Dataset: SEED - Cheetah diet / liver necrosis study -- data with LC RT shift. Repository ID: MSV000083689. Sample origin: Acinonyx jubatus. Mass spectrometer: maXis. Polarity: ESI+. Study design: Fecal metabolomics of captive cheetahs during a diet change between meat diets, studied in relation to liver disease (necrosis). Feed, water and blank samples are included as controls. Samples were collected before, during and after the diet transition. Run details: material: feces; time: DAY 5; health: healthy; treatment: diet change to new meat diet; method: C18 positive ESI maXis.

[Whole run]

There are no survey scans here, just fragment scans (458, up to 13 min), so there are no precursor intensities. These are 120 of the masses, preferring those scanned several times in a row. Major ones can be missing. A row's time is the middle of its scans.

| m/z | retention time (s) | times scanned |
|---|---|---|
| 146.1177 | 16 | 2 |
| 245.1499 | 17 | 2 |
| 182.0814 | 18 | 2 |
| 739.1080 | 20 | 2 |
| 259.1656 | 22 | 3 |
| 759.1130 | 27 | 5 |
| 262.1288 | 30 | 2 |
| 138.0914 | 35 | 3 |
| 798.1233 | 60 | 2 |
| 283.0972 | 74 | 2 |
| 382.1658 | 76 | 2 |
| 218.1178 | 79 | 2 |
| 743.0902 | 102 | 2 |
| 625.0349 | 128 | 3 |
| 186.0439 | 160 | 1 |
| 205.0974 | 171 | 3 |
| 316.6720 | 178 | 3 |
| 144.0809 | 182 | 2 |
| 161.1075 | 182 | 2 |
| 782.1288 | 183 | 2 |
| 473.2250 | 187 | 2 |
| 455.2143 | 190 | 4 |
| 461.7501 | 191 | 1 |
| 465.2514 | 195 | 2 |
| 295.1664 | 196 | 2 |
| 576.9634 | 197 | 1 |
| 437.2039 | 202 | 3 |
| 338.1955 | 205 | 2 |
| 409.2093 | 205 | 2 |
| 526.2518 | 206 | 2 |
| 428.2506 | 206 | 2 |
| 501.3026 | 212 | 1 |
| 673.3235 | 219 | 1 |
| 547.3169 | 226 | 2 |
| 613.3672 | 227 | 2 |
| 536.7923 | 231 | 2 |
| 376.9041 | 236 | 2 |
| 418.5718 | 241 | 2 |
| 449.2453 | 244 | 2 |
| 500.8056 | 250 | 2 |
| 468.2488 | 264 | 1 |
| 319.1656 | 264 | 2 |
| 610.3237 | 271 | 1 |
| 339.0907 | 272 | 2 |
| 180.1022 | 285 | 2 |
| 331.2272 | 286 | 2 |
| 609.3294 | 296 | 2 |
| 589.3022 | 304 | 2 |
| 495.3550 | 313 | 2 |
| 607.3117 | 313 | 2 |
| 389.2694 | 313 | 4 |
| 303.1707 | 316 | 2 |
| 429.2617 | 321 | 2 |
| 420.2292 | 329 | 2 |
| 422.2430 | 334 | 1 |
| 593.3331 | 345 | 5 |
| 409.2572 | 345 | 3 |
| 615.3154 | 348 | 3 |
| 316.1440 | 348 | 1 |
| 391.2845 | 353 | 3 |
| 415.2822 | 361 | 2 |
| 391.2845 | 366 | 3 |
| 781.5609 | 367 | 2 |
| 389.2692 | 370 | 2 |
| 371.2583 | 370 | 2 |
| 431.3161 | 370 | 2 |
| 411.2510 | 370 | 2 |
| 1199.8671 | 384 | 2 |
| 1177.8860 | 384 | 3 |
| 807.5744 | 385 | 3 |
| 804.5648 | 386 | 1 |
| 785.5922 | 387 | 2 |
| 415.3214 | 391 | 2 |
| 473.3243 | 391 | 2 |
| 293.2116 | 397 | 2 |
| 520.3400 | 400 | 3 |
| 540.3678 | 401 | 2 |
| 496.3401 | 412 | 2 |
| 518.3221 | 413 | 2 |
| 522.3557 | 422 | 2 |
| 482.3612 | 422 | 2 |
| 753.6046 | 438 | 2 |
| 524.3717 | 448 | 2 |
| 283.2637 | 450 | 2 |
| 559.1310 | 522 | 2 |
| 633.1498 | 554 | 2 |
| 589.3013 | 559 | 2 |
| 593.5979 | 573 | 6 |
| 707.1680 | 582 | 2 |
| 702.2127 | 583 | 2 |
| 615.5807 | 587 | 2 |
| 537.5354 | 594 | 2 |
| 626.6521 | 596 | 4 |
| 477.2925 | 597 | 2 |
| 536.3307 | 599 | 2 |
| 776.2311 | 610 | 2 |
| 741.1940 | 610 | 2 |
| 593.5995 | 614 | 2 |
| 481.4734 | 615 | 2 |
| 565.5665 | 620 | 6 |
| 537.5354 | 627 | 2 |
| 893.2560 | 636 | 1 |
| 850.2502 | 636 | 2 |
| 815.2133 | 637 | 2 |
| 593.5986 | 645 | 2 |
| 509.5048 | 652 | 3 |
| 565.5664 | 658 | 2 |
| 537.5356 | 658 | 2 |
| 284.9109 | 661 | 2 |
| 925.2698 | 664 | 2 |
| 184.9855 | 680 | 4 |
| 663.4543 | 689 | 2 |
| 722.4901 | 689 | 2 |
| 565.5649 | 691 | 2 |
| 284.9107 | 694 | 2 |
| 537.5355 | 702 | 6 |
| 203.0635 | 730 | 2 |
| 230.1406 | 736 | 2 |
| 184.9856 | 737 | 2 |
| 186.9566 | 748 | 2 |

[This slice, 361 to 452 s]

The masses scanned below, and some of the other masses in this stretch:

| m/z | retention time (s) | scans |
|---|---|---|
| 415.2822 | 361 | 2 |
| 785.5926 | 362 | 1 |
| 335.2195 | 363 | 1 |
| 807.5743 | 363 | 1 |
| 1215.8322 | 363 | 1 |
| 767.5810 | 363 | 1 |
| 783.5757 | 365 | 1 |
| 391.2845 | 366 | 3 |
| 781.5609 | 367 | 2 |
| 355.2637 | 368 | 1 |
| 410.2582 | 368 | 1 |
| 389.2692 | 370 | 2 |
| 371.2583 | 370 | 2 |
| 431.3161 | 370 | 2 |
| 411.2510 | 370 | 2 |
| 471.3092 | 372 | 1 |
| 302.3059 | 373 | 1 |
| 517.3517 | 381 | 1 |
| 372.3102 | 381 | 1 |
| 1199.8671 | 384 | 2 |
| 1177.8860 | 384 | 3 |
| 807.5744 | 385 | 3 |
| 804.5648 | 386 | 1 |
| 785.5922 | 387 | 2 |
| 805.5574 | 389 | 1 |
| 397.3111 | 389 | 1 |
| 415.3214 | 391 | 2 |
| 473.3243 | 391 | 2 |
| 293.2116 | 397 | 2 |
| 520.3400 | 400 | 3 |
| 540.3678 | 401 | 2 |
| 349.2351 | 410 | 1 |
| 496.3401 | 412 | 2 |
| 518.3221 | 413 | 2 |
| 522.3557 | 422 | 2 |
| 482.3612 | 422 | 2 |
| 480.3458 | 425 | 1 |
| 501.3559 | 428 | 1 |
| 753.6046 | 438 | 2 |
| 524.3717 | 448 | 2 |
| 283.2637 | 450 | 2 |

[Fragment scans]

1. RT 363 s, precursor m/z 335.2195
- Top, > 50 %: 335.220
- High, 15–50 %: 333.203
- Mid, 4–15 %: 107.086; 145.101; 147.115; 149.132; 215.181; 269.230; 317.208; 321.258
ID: The ion is C18H32NaO4+.

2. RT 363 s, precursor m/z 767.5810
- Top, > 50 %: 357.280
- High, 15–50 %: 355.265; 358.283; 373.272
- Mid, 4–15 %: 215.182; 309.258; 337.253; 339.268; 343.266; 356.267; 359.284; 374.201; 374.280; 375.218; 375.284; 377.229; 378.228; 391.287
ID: Tentatively CC(CCC(=O)OC1CCC2(C)C(C1)CC(O)C1C2CCC2(C)C(C(C)CCC(=O)O)CCC12)C1CCC2C3C(O)CC4CC(O)CCC4(C)C3CCC12C or a related isomer (C48H78O7, [M+H]+).
Possible structures for C48H78O7 [M+H]+ (probability):
- CC(CCC(=O)OC1CCC2(C)C(CCC3C2CC(O)C2(C)C(C(C)CCC(=O)O)CCC32)C1)C1CCC2C3CCC4CC(O)CCC4(C)C3CC(O)C12C (0.10)
- CC(CCC(=O)OC1CCC2(C)C(C1)CC(O)C1C2CCC2(C)C(C(C)CCC(=O)O)CCC12)C1CCC2C3C(O)CC4CC(O)CCC4(C)C3CCC12C (0.10)
- CC(CCC(=O)O)C1CCC2C3C(O)CC4CC(OC(=O)CCC(C)C5CCC6C7CCC8CC(O)CCC8(C)C7CC(O)C56C)CCC4(C)C3CCC12C (0.04)
- CC(CCC(=O)OC1CCC2(C)C(CCC3C2CC(O)C2(C)C(C(C)CCC(=O)O)CCC32)C1)C1CCC2C3C(O)CC4CC(O)CCC4(C)C3CCC12C (0.03)
- not listed (0.73)
Fragment ions:
- 375.218 C22H31O5+
- 357.280 C24H37O2+
- 355.265 C24H35O2+
- 339.268 C24H35O+
- 337.253 C24H33O+
- 309.258 C23H33+

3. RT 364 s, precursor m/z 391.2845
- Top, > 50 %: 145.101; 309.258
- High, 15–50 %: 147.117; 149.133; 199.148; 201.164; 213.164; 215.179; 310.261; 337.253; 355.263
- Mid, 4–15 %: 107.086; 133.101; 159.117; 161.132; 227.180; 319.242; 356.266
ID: [M+H]+ of 12-Ketolithocholic acid (C24H38O4); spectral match. C1CC(C(C)CCC(=O)O)C2(C)C(=O)CC3C(CCC4CC(O)CCC43C)C12 Regioisomers cannot be ruled out by MS2.
Fragment ions:
- 355.263 C24H35O2+ (2 H2O lost)
- 337.253 C24H33O+ (3 H2O lost)
- 319.242 C24H31+
- 309.258 C23H33+
- 227.180 C17H23+ (C7H16O4 lost)
- 215.179 C16H23+ (C8H16O4 lost)
- 213.164 C16H21+ (C8H18O4 lost)
- 201.164 C15H21+ (C9H18O4 lost)
- 199.148 C15H19+ (C9H20O4 lost)
- 161.132 C12H17+
- 159.117 C12H15+
- 149.133 C11H17+
- 147.117 C11H15+
- 145.101 C11H13+
- 133.101 C10H13+
- 107.086 C8H11+

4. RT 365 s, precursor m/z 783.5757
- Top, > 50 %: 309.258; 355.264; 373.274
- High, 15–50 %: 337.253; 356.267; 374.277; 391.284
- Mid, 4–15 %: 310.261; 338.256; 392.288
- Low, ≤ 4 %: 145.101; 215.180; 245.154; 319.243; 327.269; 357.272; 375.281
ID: Ion formula probably C48H79O8+. This scan alone may not settle the call.
Fragment ions:
- 391.284 C24H39O4+
- 373.274 C24H37O3+
- 355.264 C24H35O2+
- 337.253 C24H33O+
- 309.258 C23H33+

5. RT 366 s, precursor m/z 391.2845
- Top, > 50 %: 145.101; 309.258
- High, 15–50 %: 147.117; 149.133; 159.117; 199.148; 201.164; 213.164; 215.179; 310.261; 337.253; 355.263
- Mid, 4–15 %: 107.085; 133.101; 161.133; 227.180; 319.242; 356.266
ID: Level 2: 12-Ketolithocholic acid | C24H38O4 | [M+H]+ | CC(CCC(=O)O)C1CCC2C3CCC4CC(O)CCC4(C)C3CC(=O)C12C.
Fragment ions:
- 355.263 C24H35O2+ (2 H2O lost)
- 337.253 C24H33O+ (3 H2O lost)
- 319.242 C24H31+
- 309.258 C23H33+
- 227.180 C17H23+ (C7H16O4 lost)
- 215.179 C16H23+ (C8H16O4 lost)
- 213.164 C16H21+ (C8H18O4 lost)
- 201.164 C15H21+ (C9H18O4 lost)
- 199.148 C15H19+ (C9H20O4 lost)
- 161.133 C12H17+
- 159.117 C12H15+
- 149.133 C11H17+
- 147.117 C11H15+
- 145.101 C11H13+
- 133.101 C10H13+
- 107.085 C8H11+

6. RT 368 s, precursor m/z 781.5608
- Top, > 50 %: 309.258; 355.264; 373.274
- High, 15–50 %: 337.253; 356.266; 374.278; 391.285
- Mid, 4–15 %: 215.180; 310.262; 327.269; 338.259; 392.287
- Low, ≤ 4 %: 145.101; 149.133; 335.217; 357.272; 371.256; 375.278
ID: Comes out with scan 3, and the two masses fit one molecule, C24H38O4, as [M+H]+ there and [2M+H]+ here. So this ion is probably C48H77O8+.
Fragment ions:
- 391.285 C24H39O4+
- 373.274 C24H37O3+
- 355.264 C24H35O2+
- 337.253 C24H33O+
- 327.269 C23H35O+
- 309.258 C23H33+
- 215.180 C16H23+

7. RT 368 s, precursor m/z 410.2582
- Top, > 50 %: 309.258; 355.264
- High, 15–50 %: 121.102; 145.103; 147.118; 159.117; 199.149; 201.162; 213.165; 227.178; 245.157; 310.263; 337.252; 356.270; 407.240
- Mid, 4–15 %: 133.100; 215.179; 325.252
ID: Low-mass fragments fit 159.117 C12H15+.

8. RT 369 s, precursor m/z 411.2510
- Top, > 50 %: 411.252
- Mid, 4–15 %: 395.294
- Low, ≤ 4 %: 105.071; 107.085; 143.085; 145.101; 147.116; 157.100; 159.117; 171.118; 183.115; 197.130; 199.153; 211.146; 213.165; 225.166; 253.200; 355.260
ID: Ion formula probably C24H36NaO4+.
Fragment ions:
- 411.252 C24H36NaO4+ precursor
- 355.260 C22H36NaO2+ (C2O2 lost)
- 171.118 C13H15+
- 159.117 C12H15+
- 147.116 C11H15+
- 145.101 C11H13+
- 143.085 C11H11+
- 107.085 C8H11+
- 105.071 C8H9+

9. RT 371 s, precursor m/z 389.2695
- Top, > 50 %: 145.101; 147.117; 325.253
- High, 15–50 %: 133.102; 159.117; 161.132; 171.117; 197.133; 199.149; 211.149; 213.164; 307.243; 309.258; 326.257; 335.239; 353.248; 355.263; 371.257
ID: The ion is C24H37O4+. Class: Steroids and steroid derivatives.
Fragment ions:
- 371.257 C24H35O3+ (H2O lost)
- 353.248 C24H33O2+ (2 H2O lost)
- 325.253 C23H33O+ (CH2O2 + H2O lost)
- 309.258 C23H33+ (CH4O4 lost)
- 307.243 C23H31+
- 213.164 C16H21+ (C8H16O4 lost)
- 211.149 C16H19+ (C8H18O4 lost)
- 199.149 C15H19+ (C9H18O4 lost)
- 197.133 C15H17+ (C9H20O4 lost)
- 171.117 C13H15+
- 161.132 C12H17+
- 159.117 C12H15+
- 147.117 C11H15+
- 145.101 C11H13+
- 133.102 C10H13+

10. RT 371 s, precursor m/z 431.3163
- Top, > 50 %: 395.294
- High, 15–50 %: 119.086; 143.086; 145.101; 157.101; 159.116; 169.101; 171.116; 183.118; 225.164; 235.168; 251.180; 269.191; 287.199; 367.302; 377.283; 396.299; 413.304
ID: The ion is C27H43O4+. Class: Steroids and steroid derivatives.
Fragment ions:
- 413.304 C27H41O3+ (H2O lost)
- 395.294 C27H39O2+ (2 H2O lost)
- 377.283 C27H37O+ (3 H2O lost)
- 269.191 C19H25O+ (C8H18O3 lost)
- 225.164 C17H21+
- 171.116 C13H15+
- 169.101 C13H13+
- 159.116 C12H15+
- 157.101 C12H13+
- 145.101 C11H13+
- 143.086 C11H11+
- 119.086 C9H11+

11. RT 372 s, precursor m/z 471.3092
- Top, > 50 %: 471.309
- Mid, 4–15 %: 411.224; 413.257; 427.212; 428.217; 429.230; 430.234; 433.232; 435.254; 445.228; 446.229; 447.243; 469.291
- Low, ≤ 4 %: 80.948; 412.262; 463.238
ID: Ion formula probably C27H44NaO5+. Another ion of the same compound would help confirm this.

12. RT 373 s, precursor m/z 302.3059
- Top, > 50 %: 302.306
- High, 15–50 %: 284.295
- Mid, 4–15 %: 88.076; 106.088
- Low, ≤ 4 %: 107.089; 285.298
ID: The ion is C18H40NO2+.
Fragment ions:
- 302.306 C18H40NO2+ precursor
- 284.295 C18H38NO+ (H2O lost)
- 88.076 C4H10NO+

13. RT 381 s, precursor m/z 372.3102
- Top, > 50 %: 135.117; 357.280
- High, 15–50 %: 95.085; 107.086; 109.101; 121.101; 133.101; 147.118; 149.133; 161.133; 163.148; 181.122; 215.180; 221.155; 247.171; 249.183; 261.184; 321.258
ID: Ion formula probably C21H42NO4+. This scan alone may not settle the call.
Fragment ions:
- 181.122 C11H17O2+
- 163.148 C12H19+
- 161.133 C12H17+
- 149.133 C11H17+
- 147.118 C11H15+
- 135.117 C10H15+
- 133.101 C10H13+
- 121.101 C9H13+
- 109.101 C8H13+
- 107.086 C8H11+
- 95.085 C7H11+

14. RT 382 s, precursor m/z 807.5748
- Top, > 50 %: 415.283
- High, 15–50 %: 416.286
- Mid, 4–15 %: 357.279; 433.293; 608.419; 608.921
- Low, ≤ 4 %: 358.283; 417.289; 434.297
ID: The ion is C48H80NaO8+.
Fragment ions:
- 357.279 C24H37O2+

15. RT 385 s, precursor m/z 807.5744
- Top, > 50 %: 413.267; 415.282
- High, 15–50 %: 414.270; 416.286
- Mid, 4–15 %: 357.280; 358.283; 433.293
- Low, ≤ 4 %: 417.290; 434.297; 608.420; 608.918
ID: The ion is C48H80NaO8+. Class: Steroids and steroid derivatives.
Fragment ions:
- 415.282 C24H40NaO4+
- 357.280 C24H37O2+

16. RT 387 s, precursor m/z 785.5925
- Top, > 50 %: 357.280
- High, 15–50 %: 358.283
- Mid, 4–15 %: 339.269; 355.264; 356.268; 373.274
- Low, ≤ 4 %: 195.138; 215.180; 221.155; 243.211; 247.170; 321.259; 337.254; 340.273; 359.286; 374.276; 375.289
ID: The ion is C48H81O8+.
Fragment ions:
- 373.274 C24H37O3+
- 357.280 C24H37O2+
- 355.264 C24H35O2+
- 339.269 C24H35O+

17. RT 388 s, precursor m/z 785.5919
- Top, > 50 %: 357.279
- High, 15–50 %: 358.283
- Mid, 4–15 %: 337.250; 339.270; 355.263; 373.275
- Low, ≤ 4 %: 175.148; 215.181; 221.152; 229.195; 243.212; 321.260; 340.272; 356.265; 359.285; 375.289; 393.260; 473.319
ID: The ion is C48H81O8+. This scan alone may not settle the call.
Fragment ions:
- 373.275 C24H37O3+
- 357.279 C24H37O2+
- 355.263 C24H35O2+

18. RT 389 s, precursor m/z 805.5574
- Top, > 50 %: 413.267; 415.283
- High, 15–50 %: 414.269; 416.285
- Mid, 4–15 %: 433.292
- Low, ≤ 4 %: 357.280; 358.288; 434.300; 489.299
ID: Ion formula probably C48H78NaO8+. Another ion of the same compound would help confirm this.
Fragment ions:
- 433.292 C24H42NaO5+

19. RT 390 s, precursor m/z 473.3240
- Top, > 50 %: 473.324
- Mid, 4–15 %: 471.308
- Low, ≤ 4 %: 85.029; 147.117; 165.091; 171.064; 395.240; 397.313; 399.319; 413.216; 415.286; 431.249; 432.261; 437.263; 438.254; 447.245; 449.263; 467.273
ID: Ion formula probably C27H46NaO5+. This scan alone may not settle the call.

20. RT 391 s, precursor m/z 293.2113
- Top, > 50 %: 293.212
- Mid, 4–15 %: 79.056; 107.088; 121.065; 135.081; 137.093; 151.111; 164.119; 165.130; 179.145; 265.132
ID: The ion is C18H29O3+.

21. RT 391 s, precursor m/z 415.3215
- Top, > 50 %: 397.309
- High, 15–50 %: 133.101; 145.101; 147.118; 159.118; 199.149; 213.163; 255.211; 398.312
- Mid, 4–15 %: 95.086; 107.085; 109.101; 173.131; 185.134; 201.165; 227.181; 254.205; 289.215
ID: trihydroxycholestanoic acid, C27H46O5, [M+H-2H2O]+, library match (level 2). SMILES CC(CCCC(C)C1CCC2C3C(O)CC4CC(O)CCC4(C)C3CC(O)C12C)C(=O)O.
Fragment ions:
- 397.309 C27H41O2+ (H2O lost)
- 255.211 C19H27+ (C8H16O3 lost)
- 213.163 C16H21+
- 199.149 C15H19+
- 173.131 C13H17+
- 147.118 C11H15+
- 145.101 C11H13+
- 133.101 C10H13+
- 109.101 C8H13+
- 107.085 C8H11+
- 95.086 C7H11+

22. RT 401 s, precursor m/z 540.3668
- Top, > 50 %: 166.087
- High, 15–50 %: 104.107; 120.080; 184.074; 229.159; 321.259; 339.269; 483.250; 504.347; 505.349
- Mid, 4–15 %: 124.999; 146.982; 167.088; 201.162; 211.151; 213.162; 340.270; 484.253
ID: Low-mass fragments fit 166.087 C9H12NO2+, 104.107 C5H14NO+. Often a marker: 104.107 (choline); isomers are possible.

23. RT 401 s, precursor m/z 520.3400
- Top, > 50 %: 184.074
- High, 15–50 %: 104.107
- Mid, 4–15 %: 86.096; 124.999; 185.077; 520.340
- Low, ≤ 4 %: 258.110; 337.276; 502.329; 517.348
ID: Level 3: LPC 18:2 | C26H50NO7P | [M+H]+.
Fragment ions:
- 520.340 C26H51NO7P+ precursor
- 184.074 C5H15NO4P+
- 124.999 C2H6O4P+
- 104.107 C5H14NO+
- 86.096 C5H12N+

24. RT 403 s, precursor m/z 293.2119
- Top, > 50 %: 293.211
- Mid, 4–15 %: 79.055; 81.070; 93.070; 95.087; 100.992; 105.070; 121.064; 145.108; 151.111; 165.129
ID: The ion is C18H29O3+.
Fragment ions:
- 293.211 C18H29O3+ precursor
- 121.064 C8H9O+ (C10H20O2 lost)
- 105.070 C8H9+ (C10H20O3 lost)
- 93.070 C7H9+
- 81.070 C6H9+
- 79.055 C6H7+

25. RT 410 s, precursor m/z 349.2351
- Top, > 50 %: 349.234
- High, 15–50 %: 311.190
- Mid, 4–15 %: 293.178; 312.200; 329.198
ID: Ion formula probably C19H34NaO4+. Another ion of the same compound would help confirm this.

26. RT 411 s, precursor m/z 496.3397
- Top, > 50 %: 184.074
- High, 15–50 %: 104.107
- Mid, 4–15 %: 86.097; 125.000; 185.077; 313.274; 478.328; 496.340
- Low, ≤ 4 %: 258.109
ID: Lipid: LPC 16:0 (C24H50NO7P, [M+H]+).
Fragment ions:
- 496.340 C24H51NO7P+ precursor
- 478.328 C24H49NO6P+ (H2O lost)
- 313.274 C19H37O3+ (C5H14NO4P lost)
- 184.074 C5H15NO4P+
- 125.000 C2H6O4P+
- 104.107 C5H14NO+
- 86.097 C5H12N+

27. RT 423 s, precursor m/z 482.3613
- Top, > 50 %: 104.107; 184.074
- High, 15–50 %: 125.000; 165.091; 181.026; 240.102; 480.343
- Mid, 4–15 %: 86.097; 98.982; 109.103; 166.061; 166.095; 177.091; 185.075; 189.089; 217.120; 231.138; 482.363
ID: Tentative: LPC O-16:0 (C24H52NO6P, [M+H]+).
Fragment ions:
- 482.363 C24H53NO6P+ precursor
- 184.074 C5H15NO4P+
- 181.026 C5H10O5P+
- 125.000 C2H6O4P+
- 104.107 C5H14NO+

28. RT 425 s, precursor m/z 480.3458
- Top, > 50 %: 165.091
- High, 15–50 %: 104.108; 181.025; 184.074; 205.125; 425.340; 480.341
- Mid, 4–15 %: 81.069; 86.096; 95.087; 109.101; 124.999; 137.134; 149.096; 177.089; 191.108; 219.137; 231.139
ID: Ion C24H51NO6P+, likely [M+H]+ of C24H50NO6P; structure open.
Fragment ions:
- 480.341 C24H51NO6P+ precursor
- 425.340 C22H50O5P+ (C2HNO lost)
- 231.139 C15H19O2+
- 184.074 C5H15NO4P+
- 165.091 C10H13O2+
- 149.096 C10H13O+
- 124.999 C2H6O4P+
- 109.101 C8H13+
- 104.108 C5H14NO+
- 86.096 C5H12N+
- 81.069 C6H9+

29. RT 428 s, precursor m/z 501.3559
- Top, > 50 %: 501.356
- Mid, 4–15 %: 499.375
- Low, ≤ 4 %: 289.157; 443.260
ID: Ion formula probably C29H50NaO5+. This scan alone may not settle the call.

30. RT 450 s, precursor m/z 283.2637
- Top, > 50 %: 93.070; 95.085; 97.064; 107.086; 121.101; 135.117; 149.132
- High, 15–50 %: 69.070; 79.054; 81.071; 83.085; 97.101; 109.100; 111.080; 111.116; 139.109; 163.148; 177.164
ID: Ion C18H35O2+, likely [M+H]+ of C18H34O2; structure open.
Fragment ions:
- 149.132 C11H17+
- 135.117 C10H15+
- 121.101 C9H13+
- 111.080 C7H11O+ (C11H24O lost)
- 109.100 C8H13+ (C10H22O2 lost)
- 107.086 C8H11+
- 97.101 C7H13+ (C11H22O2 lost)
- 97.064 C6H9O+ (C12H26O lost)
- 95.085 C7H11+ (C11H24O2 lost)
- 93.070 C7H9+
- 83.085 C6H11+
- 81.071 C6H9+
- 79.054 C6H7+
- 69.070 C5H9+

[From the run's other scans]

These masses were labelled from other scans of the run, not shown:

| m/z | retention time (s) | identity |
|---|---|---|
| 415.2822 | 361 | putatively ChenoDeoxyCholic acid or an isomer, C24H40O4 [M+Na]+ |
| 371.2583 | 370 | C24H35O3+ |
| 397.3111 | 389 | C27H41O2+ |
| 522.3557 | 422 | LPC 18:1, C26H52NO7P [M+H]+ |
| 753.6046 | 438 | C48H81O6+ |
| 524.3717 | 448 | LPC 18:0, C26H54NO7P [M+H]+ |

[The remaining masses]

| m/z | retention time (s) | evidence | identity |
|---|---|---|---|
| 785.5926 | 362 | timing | probably [2M+H]+ of the molecule that gives 415.2822 (putatively ChenoDeoxyCholic acid or an isomer) |
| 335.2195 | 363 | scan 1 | probably C18H32NaO4+ |
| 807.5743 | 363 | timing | probably [2M+Na]+ of the molecule that gives 415.2822 (putatively ChenoDeoxyCholic acid or an isomer) |
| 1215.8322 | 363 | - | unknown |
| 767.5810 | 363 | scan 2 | tentatively CC(CCC(=O)OC1CCC2(C)C(C1)CC(O)C1C2CCC2(C)C(C(C)CCC(=O)O)CCC12)C1CCC2C3C(O)CC4CC(O)CCC4(C)C3CCC12C or an isomer, C48H78O7 [M+H]+ |
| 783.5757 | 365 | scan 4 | tentatively C48H79O8+ |
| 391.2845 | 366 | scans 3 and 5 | putatively 12-Ketolithocholic acid, C24H38O4 [M+H]+ |
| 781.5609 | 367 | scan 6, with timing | probably [2M+H]+ of the molecule that gives 391.2845 (putatively 12-Ketolithocholic acid) |
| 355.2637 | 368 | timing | probably [M+H-2H2O]+ of the molecule that gives 391.2845 (putatively 12-Ketolithocholic acid) |
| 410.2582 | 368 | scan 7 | unknown |
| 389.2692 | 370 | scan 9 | C24H37O4+ |
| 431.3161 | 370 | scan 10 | C27H43O4+ |
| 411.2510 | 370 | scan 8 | tentatively C24H36NaO4+ |
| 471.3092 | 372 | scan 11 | tentatively C27H44NaO5+ |
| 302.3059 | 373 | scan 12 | C18H40NO2+ |
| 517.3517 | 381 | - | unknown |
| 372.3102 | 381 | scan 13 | tentatively C21H42NO4+ |
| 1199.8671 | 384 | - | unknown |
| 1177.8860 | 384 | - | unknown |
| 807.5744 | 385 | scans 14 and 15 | C48H80NaO8+ |
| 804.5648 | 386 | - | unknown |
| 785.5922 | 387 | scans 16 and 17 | C48H81O8+ |
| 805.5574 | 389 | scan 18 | tentatively C48H78NaO8+ |
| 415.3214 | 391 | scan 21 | putatively trihydroxycholestanoic acid, C27H46O5 [M+H-2H2O]+ |
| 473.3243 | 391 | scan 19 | tentatively C27H46NaO5+ |
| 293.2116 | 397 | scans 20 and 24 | probably C18H29O3+ |
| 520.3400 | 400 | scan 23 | LPC 18:2, C26H50NO7P [M+H]+ |
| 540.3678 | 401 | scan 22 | unknown |
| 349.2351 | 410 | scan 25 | tentatively C19H34NaO4+ |
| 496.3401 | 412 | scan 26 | LPC 16:0, C24H50NO7P [M+H]+ |
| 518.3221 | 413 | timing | probably [M+Na]+ of the molecule that gives 496.3401 (LPC 16:0) |
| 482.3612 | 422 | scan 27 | tentatively LPC O-16:0 or an isomer, C24H52NO6P [M+H]+ |
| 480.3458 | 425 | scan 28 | probably C24H50NO6P [M+H]+ |
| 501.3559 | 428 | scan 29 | tentatively C29H50NaO5+ |
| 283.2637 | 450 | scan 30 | probably C18H34O2 [M+H]+ |

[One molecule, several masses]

- At 361 s, 3 masses probably come from one molecule, putatively ChenoDeoxyCholic acid or an isomer (C24H40O4): 415.2822 [M+Na]+, 785.5926 [2M+H]+ and 807.5743 [2M+Na]+.
- At 366 s, 3 masses probably come from one molecule, putatively 12-Ketolithocholic acid (C24H38O4): 391.2845 [M+H]+, 355.2637 [M+H-2H2O]+ and 781.5609 [2M+H]+.
- At 412 s, 2 masses probably come from one molecule, LPC 16:0 (C24H50NO7P): 496.3401 [M+H]+ and 518.3221 [M+Na]+.